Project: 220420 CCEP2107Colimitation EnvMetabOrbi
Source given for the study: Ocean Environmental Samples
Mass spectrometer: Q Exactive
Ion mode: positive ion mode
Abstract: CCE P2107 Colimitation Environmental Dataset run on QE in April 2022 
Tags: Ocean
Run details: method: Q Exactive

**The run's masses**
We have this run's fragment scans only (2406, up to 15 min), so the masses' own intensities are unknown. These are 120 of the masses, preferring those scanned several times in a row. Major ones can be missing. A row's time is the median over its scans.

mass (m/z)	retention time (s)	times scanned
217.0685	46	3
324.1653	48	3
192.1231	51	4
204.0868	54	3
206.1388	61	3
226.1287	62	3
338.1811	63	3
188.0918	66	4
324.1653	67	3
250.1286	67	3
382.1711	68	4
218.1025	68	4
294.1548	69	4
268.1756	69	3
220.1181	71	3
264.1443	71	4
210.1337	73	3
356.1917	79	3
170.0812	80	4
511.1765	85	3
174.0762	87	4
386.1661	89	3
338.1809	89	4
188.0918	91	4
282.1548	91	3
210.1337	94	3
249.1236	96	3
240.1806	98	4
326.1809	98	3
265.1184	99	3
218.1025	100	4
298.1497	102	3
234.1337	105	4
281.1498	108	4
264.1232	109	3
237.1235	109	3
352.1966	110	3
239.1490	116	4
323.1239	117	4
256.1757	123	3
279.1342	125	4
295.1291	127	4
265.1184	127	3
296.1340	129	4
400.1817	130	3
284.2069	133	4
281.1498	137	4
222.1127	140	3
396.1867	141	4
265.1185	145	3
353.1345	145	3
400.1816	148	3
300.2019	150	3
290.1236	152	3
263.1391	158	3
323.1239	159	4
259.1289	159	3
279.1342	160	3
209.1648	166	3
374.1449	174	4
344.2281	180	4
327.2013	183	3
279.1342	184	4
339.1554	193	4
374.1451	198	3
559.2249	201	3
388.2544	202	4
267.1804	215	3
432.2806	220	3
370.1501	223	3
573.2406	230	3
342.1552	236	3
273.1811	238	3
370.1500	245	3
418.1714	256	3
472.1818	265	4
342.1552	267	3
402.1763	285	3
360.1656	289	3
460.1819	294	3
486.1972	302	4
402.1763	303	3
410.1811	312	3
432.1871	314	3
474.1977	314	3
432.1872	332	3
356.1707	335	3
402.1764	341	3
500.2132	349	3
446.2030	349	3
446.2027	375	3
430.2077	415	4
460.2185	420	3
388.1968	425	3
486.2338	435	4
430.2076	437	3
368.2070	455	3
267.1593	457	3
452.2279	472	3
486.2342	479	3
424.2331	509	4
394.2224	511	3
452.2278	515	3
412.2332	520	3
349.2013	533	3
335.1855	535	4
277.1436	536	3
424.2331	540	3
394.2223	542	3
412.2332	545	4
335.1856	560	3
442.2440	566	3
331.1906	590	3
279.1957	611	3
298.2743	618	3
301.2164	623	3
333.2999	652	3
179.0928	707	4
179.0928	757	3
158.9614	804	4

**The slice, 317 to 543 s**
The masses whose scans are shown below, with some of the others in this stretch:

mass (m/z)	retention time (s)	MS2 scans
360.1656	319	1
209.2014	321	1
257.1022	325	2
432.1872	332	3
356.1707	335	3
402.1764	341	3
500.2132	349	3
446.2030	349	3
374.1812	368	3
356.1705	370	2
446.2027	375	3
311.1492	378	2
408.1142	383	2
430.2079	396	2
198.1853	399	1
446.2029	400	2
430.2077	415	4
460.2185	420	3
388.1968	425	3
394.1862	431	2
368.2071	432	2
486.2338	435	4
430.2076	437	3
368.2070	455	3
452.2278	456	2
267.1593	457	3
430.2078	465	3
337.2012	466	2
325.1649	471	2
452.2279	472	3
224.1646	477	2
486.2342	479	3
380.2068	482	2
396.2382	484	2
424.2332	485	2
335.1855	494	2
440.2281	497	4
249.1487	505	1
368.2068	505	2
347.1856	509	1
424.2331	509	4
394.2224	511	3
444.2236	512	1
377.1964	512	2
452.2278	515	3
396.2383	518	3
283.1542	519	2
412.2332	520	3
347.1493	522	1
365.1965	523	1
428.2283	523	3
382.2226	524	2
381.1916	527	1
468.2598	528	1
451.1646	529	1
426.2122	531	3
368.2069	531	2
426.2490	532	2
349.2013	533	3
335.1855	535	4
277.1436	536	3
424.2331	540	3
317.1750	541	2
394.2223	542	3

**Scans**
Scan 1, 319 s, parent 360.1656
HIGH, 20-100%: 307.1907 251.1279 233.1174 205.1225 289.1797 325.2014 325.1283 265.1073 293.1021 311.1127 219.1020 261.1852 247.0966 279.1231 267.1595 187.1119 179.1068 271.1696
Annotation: Likely formula C16H22O8 ([M+NH4]+, ion C16H26NO8+).
Peaks: 179.1068: C11H15O2+ | 187.1119: C13H15O+ | 205.1225: C13H17O2+ | 219.1020: C13H15O3+ | 233.1174: C14H17O3+ | 247.0966: C14H15O4+ | 251.1279: C14H19O4+ | 265.1073: C14H17O5+ | 267.1595: C15H23O4+ (loss of CH3NO4) | 279.1231: C15H19O5+ | 293.1021: C15H17O6+ | 311.1127: C15H19O7+ | 325.1283: C16H21O7+ (loss of H2O + NH3)

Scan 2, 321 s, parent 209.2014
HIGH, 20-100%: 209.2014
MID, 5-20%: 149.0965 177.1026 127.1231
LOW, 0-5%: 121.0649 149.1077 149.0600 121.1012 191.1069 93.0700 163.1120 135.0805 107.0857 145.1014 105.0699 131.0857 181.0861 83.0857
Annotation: Ion formula probably C13H25N2+. The call may need more than this one scan.

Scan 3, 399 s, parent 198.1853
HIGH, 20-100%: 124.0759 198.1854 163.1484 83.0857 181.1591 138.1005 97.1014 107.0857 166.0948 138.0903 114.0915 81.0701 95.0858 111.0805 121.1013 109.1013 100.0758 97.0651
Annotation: The ion is C12H24NO+.
Peaks: 81.0701: C6H9+ | 83.0857: C6H11+ | 95.0858: C7H11+ | 97.0651: C6H9O+ | 97.1014: C7H13+ | 100.0758: C5H10NO+ (loss of C7H14) | 107.0857: C8H11+ | 109.1013: C8H13+ (loss of C4H11NO) | 111.0805: C7H11O+ (loss of C5H13N) | 114.0915: C6H12NO+ (loss of C6H12) | 121.1013: C9H13+ | 163.1484: C12H19+ (loss of H2O + NH3) | 181.1591: C12H21O+ (loss of NH3) | 198.1854: precursor

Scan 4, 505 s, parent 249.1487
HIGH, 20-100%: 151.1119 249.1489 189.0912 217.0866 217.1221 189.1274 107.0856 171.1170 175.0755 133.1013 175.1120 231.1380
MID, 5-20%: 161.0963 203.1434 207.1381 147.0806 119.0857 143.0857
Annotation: The ion is C15H21O3+.
Peaks: 107.0856: C8H11+ | 119.0857: C9H11+ | 133.1013: C10H13+ | 143.0857: C11H11+ | 147.0806: C10H11O+ | 151.1119: C10H15O+ (loss of C5H6O2) | 161.0963: C11H13O+ (loss of C4H8O2) | 171.1170: C13H15+ (loss of C2H6O3) | 175.0755: C11H11O2+ (loss of C4H10O) | 175.1120: C12H15O+ (loss of C3H6O2) | 189.0912: C12H13O2+ (loss of C3H8O) | 189.1274: C13H17O+ (loss of C2H4O2) | 203.1434: C14H19O+ (loss of CH2O2) | 207.1381: C13H19O2+ (loss of C2H2O) | 217.1221: C14H17O2+ (loss of CH4O) | 231.1380: C15H19O2+ (loss of H2O) | 249.1489: precursor

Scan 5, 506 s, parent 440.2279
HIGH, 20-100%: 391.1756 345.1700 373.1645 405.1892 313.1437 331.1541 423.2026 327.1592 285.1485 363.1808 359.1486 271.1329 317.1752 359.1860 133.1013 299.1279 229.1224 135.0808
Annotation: Likely formula C22H30O8 ([M+NH4]+, ion C22H34NO8+).
Peaks: 133.1013: C10H13+ | 135.0808: C9H11O+ | 229.1224: C15H17O2+ | 313.1437: C19H21O4+ | 317.1752: C19H25O4+ | 327.1592: C20H23O4+ | 331.1541: C19H23O5+ | 345.1700: C20H25O5+ | 359.1486: C20H23O6+ | 359.1860: C21H27O5+ | 363.1808: C20H27O6+ (loss of C2H7NO2) | 373.1645: C21H25O6+ | 391.1756: C21H27O7+ | 423.2026: C22H31O8+ (loss of NH3)

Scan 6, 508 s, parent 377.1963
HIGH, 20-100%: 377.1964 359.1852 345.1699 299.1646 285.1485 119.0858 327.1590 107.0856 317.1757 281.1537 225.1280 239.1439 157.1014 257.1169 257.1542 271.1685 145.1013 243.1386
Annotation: The ion is C21H29O6+.
Peaks: 107.0856: C8H11+ | 119.0858: C9H11+ | 145.1013: C11H13+ | 157.1014: C12H13+ | 225.1280: C16H17O+ | 239.1439: C17H19O+ | 243.1386: C16H19O2+ | 257.1169: C16H17O3+ | 257.1542: C17H21O2+ | 281.1537: C19H21O2+ | 285.1485: C18H21O3+ (loss of C3H8O3) | 299.1646: C19H23O3+ (loss of C2H6O3) | 317.1757: C19H25O4+ (loss of C2H4O2) | 327.1590: C20H23O4+ | 345.1699: C20H25O5+ (loss of CH4O) | 359.1852: C21H27O5+ (loss of H2O) | 377.1964: precursor

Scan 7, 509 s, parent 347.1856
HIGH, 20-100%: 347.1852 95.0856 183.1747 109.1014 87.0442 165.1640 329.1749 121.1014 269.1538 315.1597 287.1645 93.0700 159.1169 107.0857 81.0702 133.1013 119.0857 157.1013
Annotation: The ion is C20H27O5+.
Peaks: 81.0702: C6H9+ | 87.0442: C4H7O2+ | 93.0700: C7H9+ | 95.0856: C7H11+ | 107.0857: C8H11+ | 109.1014: C8H13+ | 119.0857: C9H11+ | 121.1014: C9H13+ | 133.1013: C10H13+ | 157.1013: C12H13+ | 159.1169: C12H15+ | 165.1640: C12H21+ | 183.1747: C12H23O+ | 269.1538: C18H21O2+ (loss of C2H6O3) | 287.1645: C18H23O3+ (loss of C2H4O2) | 315.1597: C19H23O4+ (loss of CH4O) | 329.1749: C20H25O4+ (loss of H2O) | 347.1852: precursor

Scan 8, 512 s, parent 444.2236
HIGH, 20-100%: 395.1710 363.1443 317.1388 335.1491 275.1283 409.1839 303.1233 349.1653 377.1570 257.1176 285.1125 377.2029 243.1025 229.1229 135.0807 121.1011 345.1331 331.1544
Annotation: Likely formula C21H30O9 ([M+NH4]+, ion C21H34NO9+).
Peaks: 121.1011: C9H13+ | 135.0807: C9H11O+ | 229.1229: C15H17O2+ | 243.1025: C15H15O3+ | 317.1388: C18H21O5+ | 331.1544: C19H23O5+ | 335.1491: C18H23O6+ | 345.1331: C19H21O6+ | 349.1653: C19H25O6+ | 363.1443: C19H23O7+ | 395.1710: C20H27O8+

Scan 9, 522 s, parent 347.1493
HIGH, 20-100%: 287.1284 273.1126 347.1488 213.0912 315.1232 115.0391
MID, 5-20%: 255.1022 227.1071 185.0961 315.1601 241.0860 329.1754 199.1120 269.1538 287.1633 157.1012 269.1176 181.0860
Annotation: Ion formula probably C19H23O6+.
Peaks: 115.0391: C5H7O3+ | 157.1012: C12H13+ | 181.0860: C10H13O3+ | 185.0961: C13H13O+ | 199.1120: C14H15O+ | 213.0912: C14H13O2+ | 227.1071: C15H15O2+ | 241.0860: C15H13O3+ | 255.1022: C16H15O3+ (loss of C3H8O3) | 269.1176: C17H17O3+ (loss of C2H6O3) | 269.1538: C18H21O2+ (loss of CH2O4) | 273.1126: C16H17O4+ (loss of C3H6O2) | 287.1284: C17H19O4+ (loss of C2H4O2) | 315.1232: C18H19O5+ (loss of CH4O) | 347.1488: precursor

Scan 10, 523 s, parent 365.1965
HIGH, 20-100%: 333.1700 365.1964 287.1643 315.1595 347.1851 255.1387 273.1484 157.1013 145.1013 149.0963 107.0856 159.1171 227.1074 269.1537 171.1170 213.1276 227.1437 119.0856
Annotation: The ion is C20H29O6+.
Peaks: 107.0856: C8H11+ | 119.0856: C9H11+ | 145.1013: C11H13+ | 149.0963: C10H13O+ | 157.1013: C12H13+ | 159.1171: C12H15+ | 171.1170: C13H15+ | 213.1276: C15H17O+ | 227.1437: C16H19O+ | 255.1387: C17H19O2+ | 269.1537: C18H21O2+ | 273.1484: C17H21O3+ (loss of C3H8O3) | 287.1643: C18H23O3+ (loss of C2H6O3) | 315.1595: C19H23O4+ | 333.1700: C19H25O5+ (loss of CH4O) | 347.1851: C20H27O5+ (loss of H2O) | 365.1964: precursor

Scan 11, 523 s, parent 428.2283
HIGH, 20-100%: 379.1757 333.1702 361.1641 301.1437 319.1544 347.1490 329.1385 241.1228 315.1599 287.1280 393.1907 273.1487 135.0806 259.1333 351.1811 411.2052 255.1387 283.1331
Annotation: Likely formula C21H30O8 ([M+NH4]+, ion C21H34NO8+).
Peaks: 135.0806: C9H11O+ | 283.1331: C18H19O3+ | 301.1437: C18H21O4+ | 315.1599: C19H23O4+ | 319.1544: C18H23O5+ | 329.1385: C19H21O5+ | 333.1702: C19H25O5+ | 347.1490: C19H23O6+ | 351.1811: C19H27O6+ (loss of C2H7NO2) | 361.1641: C20H25O6+ | 379.1757: C20H27O7+ | 393.1907: C21H29O7+ (loss of H2O + NH3)

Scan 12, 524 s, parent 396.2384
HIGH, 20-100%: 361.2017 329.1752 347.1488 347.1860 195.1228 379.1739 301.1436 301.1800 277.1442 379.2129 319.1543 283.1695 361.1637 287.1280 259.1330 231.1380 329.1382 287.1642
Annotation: Likely formula C21H30O6 ([M+NH4]+, ion C21H34NO6+).
Peaks: 195.1228: C8H19O5+ | 231.1380: C15H19O2+ | 277.1442: C16H21O4+ | 283.1695: C19H23O2+ | 287.1642: C18H23O3+ | 301.1436: C18H21O4+ | 301.1800: C19H25O3+ | 319.1543: C18H23O5+ | 329.1752: C20H25O4+ | 347.1860: C20H27O5+ | 361.2017: C21H29O5+ (loss of H2O + NH3) | 379.2129: C21H31O6+ (loss of NH3)

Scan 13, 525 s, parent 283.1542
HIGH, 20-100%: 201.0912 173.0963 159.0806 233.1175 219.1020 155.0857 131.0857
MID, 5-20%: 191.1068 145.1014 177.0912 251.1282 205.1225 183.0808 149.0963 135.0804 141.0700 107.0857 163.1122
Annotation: Likely formula C15H22O5 ([M+H]+, ion C15H23O5+).
Peaks: 107.0857: C8H11+ | 131.0857: C10H11+ | 135.0804: C9H11O+ | 141.0700: C11H9+ | 145.1014: C11H13+ | 149.0963: C10H13O+ | 155.0857: C12H11+ | 163.1122: C11H15O+ | 173.0963: C12H13O+ | 177.0912: C11H13O2+ | 183.0808: C13H11O+ | 191.1068: C12H15O2+ (loss of C3H8O3) | 201.0912: C13H13O2+ | 205.1225: C13H17O2+ (loss of C2H6O3) | 219.1020: C13H15O3+ | 233.1175: C14H17O3+ | 251.1282: C14H19O4+ (loss of CH4O)

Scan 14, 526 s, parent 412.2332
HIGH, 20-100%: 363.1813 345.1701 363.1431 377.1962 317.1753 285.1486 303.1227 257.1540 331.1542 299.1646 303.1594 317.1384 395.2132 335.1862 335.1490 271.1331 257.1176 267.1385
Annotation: Likely formula C21H30O7 ([M+NH4]+, ion C21H34NO7+).
Peaks: 267.1385: C18H19O2+ | 285.1486: C18H21O3+ | 299.1646: C19H23O3+ | 303.1594: C18H23O4+ | 317.1384: C18H21O5+ | 317.1753: C19H25O4+ | 331.1542: C19H23O5+ | 335.1490: C18H23O6+ | 335.1862: C19H27O5+ (loss of C2H7NO2) | 345.1701: C20H25O5+ | 363.1813: C20H27O6+ | 377.1962: C21H29O6+ (loss of H2O + NH3)

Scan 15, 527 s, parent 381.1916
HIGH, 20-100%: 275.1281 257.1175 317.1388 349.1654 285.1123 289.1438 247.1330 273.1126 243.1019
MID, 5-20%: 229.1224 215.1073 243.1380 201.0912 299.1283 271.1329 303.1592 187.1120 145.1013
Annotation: Likely formula C20H28O7 ([M+H]+, ion C20H29O7+).
Peaks: 145.1013: C11H13+ | 187.1120: C13H15O+ | 201.0912: C13H13O2+ | 215.1073: C14H15O2+ | 229.1224: C15H17O2+ | 243.1380: C16H19O2+ | 247.1330: C15H19O3+ | 271.1329: C17H19O3+ | 275.1281: C16H19O4+ | 285.1123: C17H17O4+ | 289.1438: C17H21O4+ (loss of C3H8O3) | 299.1283: C18H19O4+ | 303.1592: C18H23O4+ (loss of C2H6O3) | 317.1388: C18H21O5+ | 349.1654: C19H25O6+ (loss of CH4O)

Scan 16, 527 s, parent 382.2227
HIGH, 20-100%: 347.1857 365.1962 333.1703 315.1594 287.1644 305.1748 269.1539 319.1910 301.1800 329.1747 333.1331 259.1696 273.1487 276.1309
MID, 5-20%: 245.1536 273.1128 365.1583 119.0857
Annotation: Likely formula C20H28O6 ([M+NH4]+, ion C20H32NO6+).
Peaks: 119.0857: C9H11+ | 245.1536: C16H21O2+ | 259.1696: C17H23O2+ | 269.1539: C18H21O2+ | 273.1487: C17H21O3+ | 287.1644: C18H23O3+ | 301.1800: C19H25O3+ | 305.1748: C18H25O4+ (loss of C2H7NO2) | 315.1594: C19H23O4+ | 319.1910: C19H27O4+ (loss of CH5NO2) | 329.1747: C20H25O4+ (loss of 2 H2O + NH3) | 333.1703: C19H25O5+ | 347.1857: C20H27O5+ (loss of H2O + NH3) | 365.1962: C20H29O6+ (loss of NH3)

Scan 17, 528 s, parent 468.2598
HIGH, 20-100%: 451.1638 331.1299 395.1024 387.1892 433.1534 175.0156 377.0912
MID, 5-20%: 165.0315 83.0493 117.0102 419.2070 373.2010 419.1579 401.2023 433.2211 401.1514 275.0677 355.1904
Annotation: The ion is C24H38NO8+. Much of the strong signal is not assigned to this ion.

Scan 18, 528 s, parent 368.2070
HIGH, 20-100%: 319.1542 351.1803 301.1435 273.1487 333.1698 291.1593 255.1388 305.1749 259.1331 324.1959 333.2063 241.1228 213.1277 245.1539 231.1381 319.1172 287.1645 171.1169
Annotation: Likely formula C19H26O6 ([M+NH4]+, ion C19H30NO6+).
Peaks: 171.1169: C13H15+ | 231.1381: C15H19O2+ | 241.1228: C16H17O2+ | 245.1539: C16H21O2+ | 255.1388: C17H19O2+ | 259.1331: C16H19O3+ | 273.1487: C17H21O3+ | 287.1645: C18H23O3+ | 291.1593: C17H23O4+ (loss of C2H7NO2) | 301.1435: C18H21O4+ | 305.1749: C18H25O4+ (loss of CH5NO2) | 319.1542: C18H23O5+ | 333.1698: C19H25O5+ (loss of H2O + NH3) | 351.1803: C19H27O6+ (loss of NH3)

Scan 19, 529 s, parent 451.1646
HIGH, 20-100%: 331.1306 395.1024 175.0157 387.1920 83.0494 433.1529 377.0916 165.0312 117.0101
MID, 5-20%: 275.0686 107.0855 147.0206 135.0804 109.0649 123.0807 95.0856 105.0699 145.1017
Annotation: Ion formula probably C19H33O8P2+.
Peaks: 83.0494: C5H7O+ | 95.0856: C7H11+ | 105.0699: C8H9+ | 107.0855: C8H11+ | 109.0649: C7H9O+ | 123.0807: C8H11O+ | 135.0804: C9H11O+ | 145.1017: C11H13+ | 147.0206: C5H8O3P+ | 165.0312: C5H10O4P+ | 175.0157: C6H8O4P+ | 377.0916: C15H23O7P2+ (loss of C4H10O) | 395.1024: C15H25O8P2+ (loss of C4H8)

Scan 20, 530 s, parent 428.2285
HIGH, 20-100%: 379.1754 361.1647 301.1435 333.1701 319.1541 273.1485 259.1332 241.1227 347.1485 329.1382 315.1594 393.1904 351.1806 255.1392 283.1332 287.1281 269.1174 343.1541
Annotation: Likely formula C21H30O8 ([M+NH4]+, ion C21H34NO8+).
Peaks: 283.1332: C18H19O3+ | 301.1435: C18H21O4+ | 315.1594: C19H23O4+ | 319.1541: C18H23O5+ | 329.1382: C19H21O5+ | 333.1701: C19H25O5+ | 343.1541: C20H23O5+ | 347.1485: C19H23O6+ | 351.1806: C19H27O6+ (loss of C2H7NO2) | 361.1647: C20H25O6+ | 379.1754: C20H27O7+ | 393.1904: C21H29O7+ (loss of H2O + NH3)

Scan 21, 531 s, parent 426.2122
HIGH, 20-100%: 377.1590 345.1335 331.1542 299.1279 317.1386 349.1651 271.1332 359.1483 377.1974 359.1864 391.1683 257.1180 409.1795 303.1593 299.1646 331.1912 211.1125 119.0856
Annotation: Likely formula C21H28O8 ([M+NH4]+, ion C21H32NO8+).
Peaks: 119.0856: C9H11+ | 211.1125: C15H15O+ | 299.1279: C18H19O4+ | 299.1646: C19H23O3+ | 303.1593: C18H23O4+ | 317.1386: C18H21O5+ | 331.1542: C19H23O5+ | 331.1912: C20H27O4+ (loss of CH5NO4) | 345.1335: C19H21O6+ | 349.1651: C19H25O6+ (loss of C2H7NO2) | 359.1483: C20H23O6+ | 377.1590: C20H25O7+

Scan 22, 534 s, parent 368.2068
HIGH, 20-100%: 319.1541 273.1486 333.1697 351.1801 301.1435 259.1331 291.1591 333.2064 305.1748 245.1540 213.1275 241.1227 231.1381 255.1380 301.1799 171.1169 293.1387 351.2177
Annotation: Likely formula C19H26O6 ([M+NH4]+, ion C19H30NO6+).
Peaks: 171.1169: C13H15+ | 231.1381: C15H19O2+ | 241.1227: C16H17O2+ | 245.1540: C16H21O2+ | 255.1380: C17H19O2+ | 259.1331: C16H19O3+ | 273.1486: C17H21O3+ | 291.1591: C17H23O4+ (loss of C2H7NO2) | 293.1387: C16H21O5+ (loss of C3H9NO) | 301.1435: C18H21O4+ | 305.1748: C18H25O4+ (loss of CH5NO2) | 319.1541: C18H23O5+ | 333.1697: C19H25O5+ (loss of H2O + NH3) | 351.1801: C19H27O6+ (loss of NH3)

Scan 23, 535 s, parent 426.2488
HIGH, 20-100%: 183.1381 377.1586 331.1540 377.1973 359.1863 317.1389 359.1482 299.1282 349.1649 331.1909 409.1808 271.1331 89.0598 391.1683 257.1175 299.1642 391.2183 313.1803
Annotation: Likely formula C22H32O7 ([M+NH4]+, ion C22H36NO7+).
Peaks: 89.0598: C4H9O2+ | 183.1381: C11H19O2+ | 299.1642: C19H23O3+ | 313.1803: C20H25O3+ | 331.1540: C19H23O5+ | 331.1909: C20H27O4+ | 349.1649: C19H25O6+ | 359.1863: C21H27O5+ | 377.1973: C21H29O6+

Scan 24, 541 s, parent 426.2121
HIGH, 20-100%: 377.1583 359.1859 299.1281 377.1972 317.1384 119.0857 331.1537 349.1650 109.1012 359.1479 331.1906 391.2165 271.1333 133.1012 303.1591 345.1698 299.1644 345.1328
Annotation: Likely formula C21H28O8 ([M+NH4]+, ion C21H32NO8+).
Peaks: 109.1012: C8H13+ | 119.0857: C9H11+ | 133.1012: C10H13+ | 299.1281: C18H19O4+ | 299.1644: C19H23O3+ | 303.1591: C18H23O4+ | 317.1384: C18H21O5+ | 331.1537: C19H23O5+ | 331.1906: C20H27O4+ (loss of CH5NO4) | 345.1328: C19H21O6+ | 345.1698: C20H25O5+ | 349.1650: C19H25O6+ (loss of C2H7NO2)

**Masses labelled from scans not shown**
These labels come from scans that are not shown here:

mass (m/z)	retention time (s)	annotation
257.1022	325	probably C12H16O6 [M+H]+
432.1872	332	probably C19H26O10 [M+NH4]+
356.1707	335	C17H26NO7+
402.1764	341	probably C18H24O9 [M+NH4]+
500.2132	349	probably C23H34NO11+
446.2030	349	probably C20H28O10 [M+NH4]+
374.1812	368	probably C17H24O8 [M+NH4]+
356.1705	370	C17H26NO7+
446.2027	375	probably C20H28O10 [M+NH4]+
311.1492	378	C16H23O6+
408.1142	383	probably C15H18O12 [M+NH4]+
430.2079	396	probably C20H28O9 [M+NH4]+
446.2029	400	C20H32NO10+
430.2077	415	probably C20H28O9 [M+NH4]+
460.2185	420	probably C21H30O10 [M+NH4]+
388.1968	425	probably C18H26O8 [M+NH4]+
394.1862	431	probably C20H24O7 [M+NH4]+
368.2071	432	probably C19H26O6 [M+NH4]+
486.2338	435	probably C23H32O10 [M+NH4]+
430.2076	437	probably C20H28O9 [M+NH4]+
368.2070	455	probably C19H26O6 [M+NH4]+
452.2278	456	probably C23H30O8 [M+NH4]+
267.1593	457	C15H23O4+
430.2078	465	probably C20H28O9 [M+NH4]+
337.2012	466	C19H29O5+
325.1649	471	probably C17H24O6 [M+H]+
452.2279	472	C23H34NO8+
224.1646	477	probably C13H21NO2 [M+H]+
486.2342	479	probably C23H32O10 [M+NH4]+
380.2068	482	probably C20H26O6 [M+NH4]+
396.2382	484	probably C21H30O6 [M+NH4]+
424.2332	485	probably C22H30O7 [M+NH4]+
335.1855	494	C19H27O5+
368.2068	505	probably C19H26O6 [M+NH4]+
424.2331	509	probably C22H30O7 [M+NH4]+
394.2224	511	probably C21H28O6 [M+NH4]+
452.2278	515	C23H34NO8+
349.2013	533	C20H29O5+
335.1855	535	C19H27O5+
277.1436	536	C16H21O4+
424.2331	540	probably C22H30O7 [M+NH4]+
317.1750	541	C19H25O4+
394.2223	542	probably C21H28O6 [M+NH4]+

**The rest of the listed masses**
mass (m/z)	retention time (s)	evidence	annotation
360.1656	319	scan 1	probably C16H22O8 [M+NH4]+
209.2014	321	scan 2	tentatively C13H25N2+
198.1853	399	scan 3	C12H24NO+
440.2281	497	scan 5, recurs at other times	probably C22H30O8 [M+NH4]+ (perhaps background, or a peak's tail)
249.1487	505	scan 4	C15H21O3+
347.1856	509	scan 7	C20H27O5+
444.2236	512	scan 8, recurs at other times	probably C21H30O9 [M+NH4]+ (perhaps background, or a peak's tail)
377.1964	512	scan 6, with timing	probably [M+H]+ of the molecule that gives 394.2224 (C21H28O6)
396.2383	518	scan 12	probably C21H30O6 [M+NH4]+
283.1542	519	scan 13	probably C15H22O5 [M+H]+
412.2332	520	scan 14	probably C21H30O7 [M+NH4]+
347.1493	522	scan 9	tentatively C19H23O6+
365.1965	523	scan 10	C20H29O6+
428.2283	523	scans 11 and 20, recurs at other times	probably C21H30O8 [M+NH4]+ (perhaps background, or a peak's tail)
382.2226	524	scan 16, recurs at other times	probably C20H28O6 [M+NH4]+ (perhaps background, or a peak's tail)
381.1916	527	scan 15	probably C20H28O7 [M+H]+
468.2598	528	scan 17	probably C24H38NO8+ (the spectrum may be mixed)
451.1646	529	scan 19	tentatively C19H33O8P2+
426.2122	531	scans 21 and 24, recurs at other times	probably C21H28O8 [M+NH4]+ (perhaps background, or a peak's tail)
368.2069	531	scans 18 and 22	probably C19H26O6 [M+NH4]+
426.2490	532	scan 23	probably C22H32O7 [M+NH4]+

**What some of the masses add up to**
- At 511 s, 2 masses probably come from one molecule, C21H28O6: 394.2224 [M+NH4]+ and 377.1964 [M+H]+.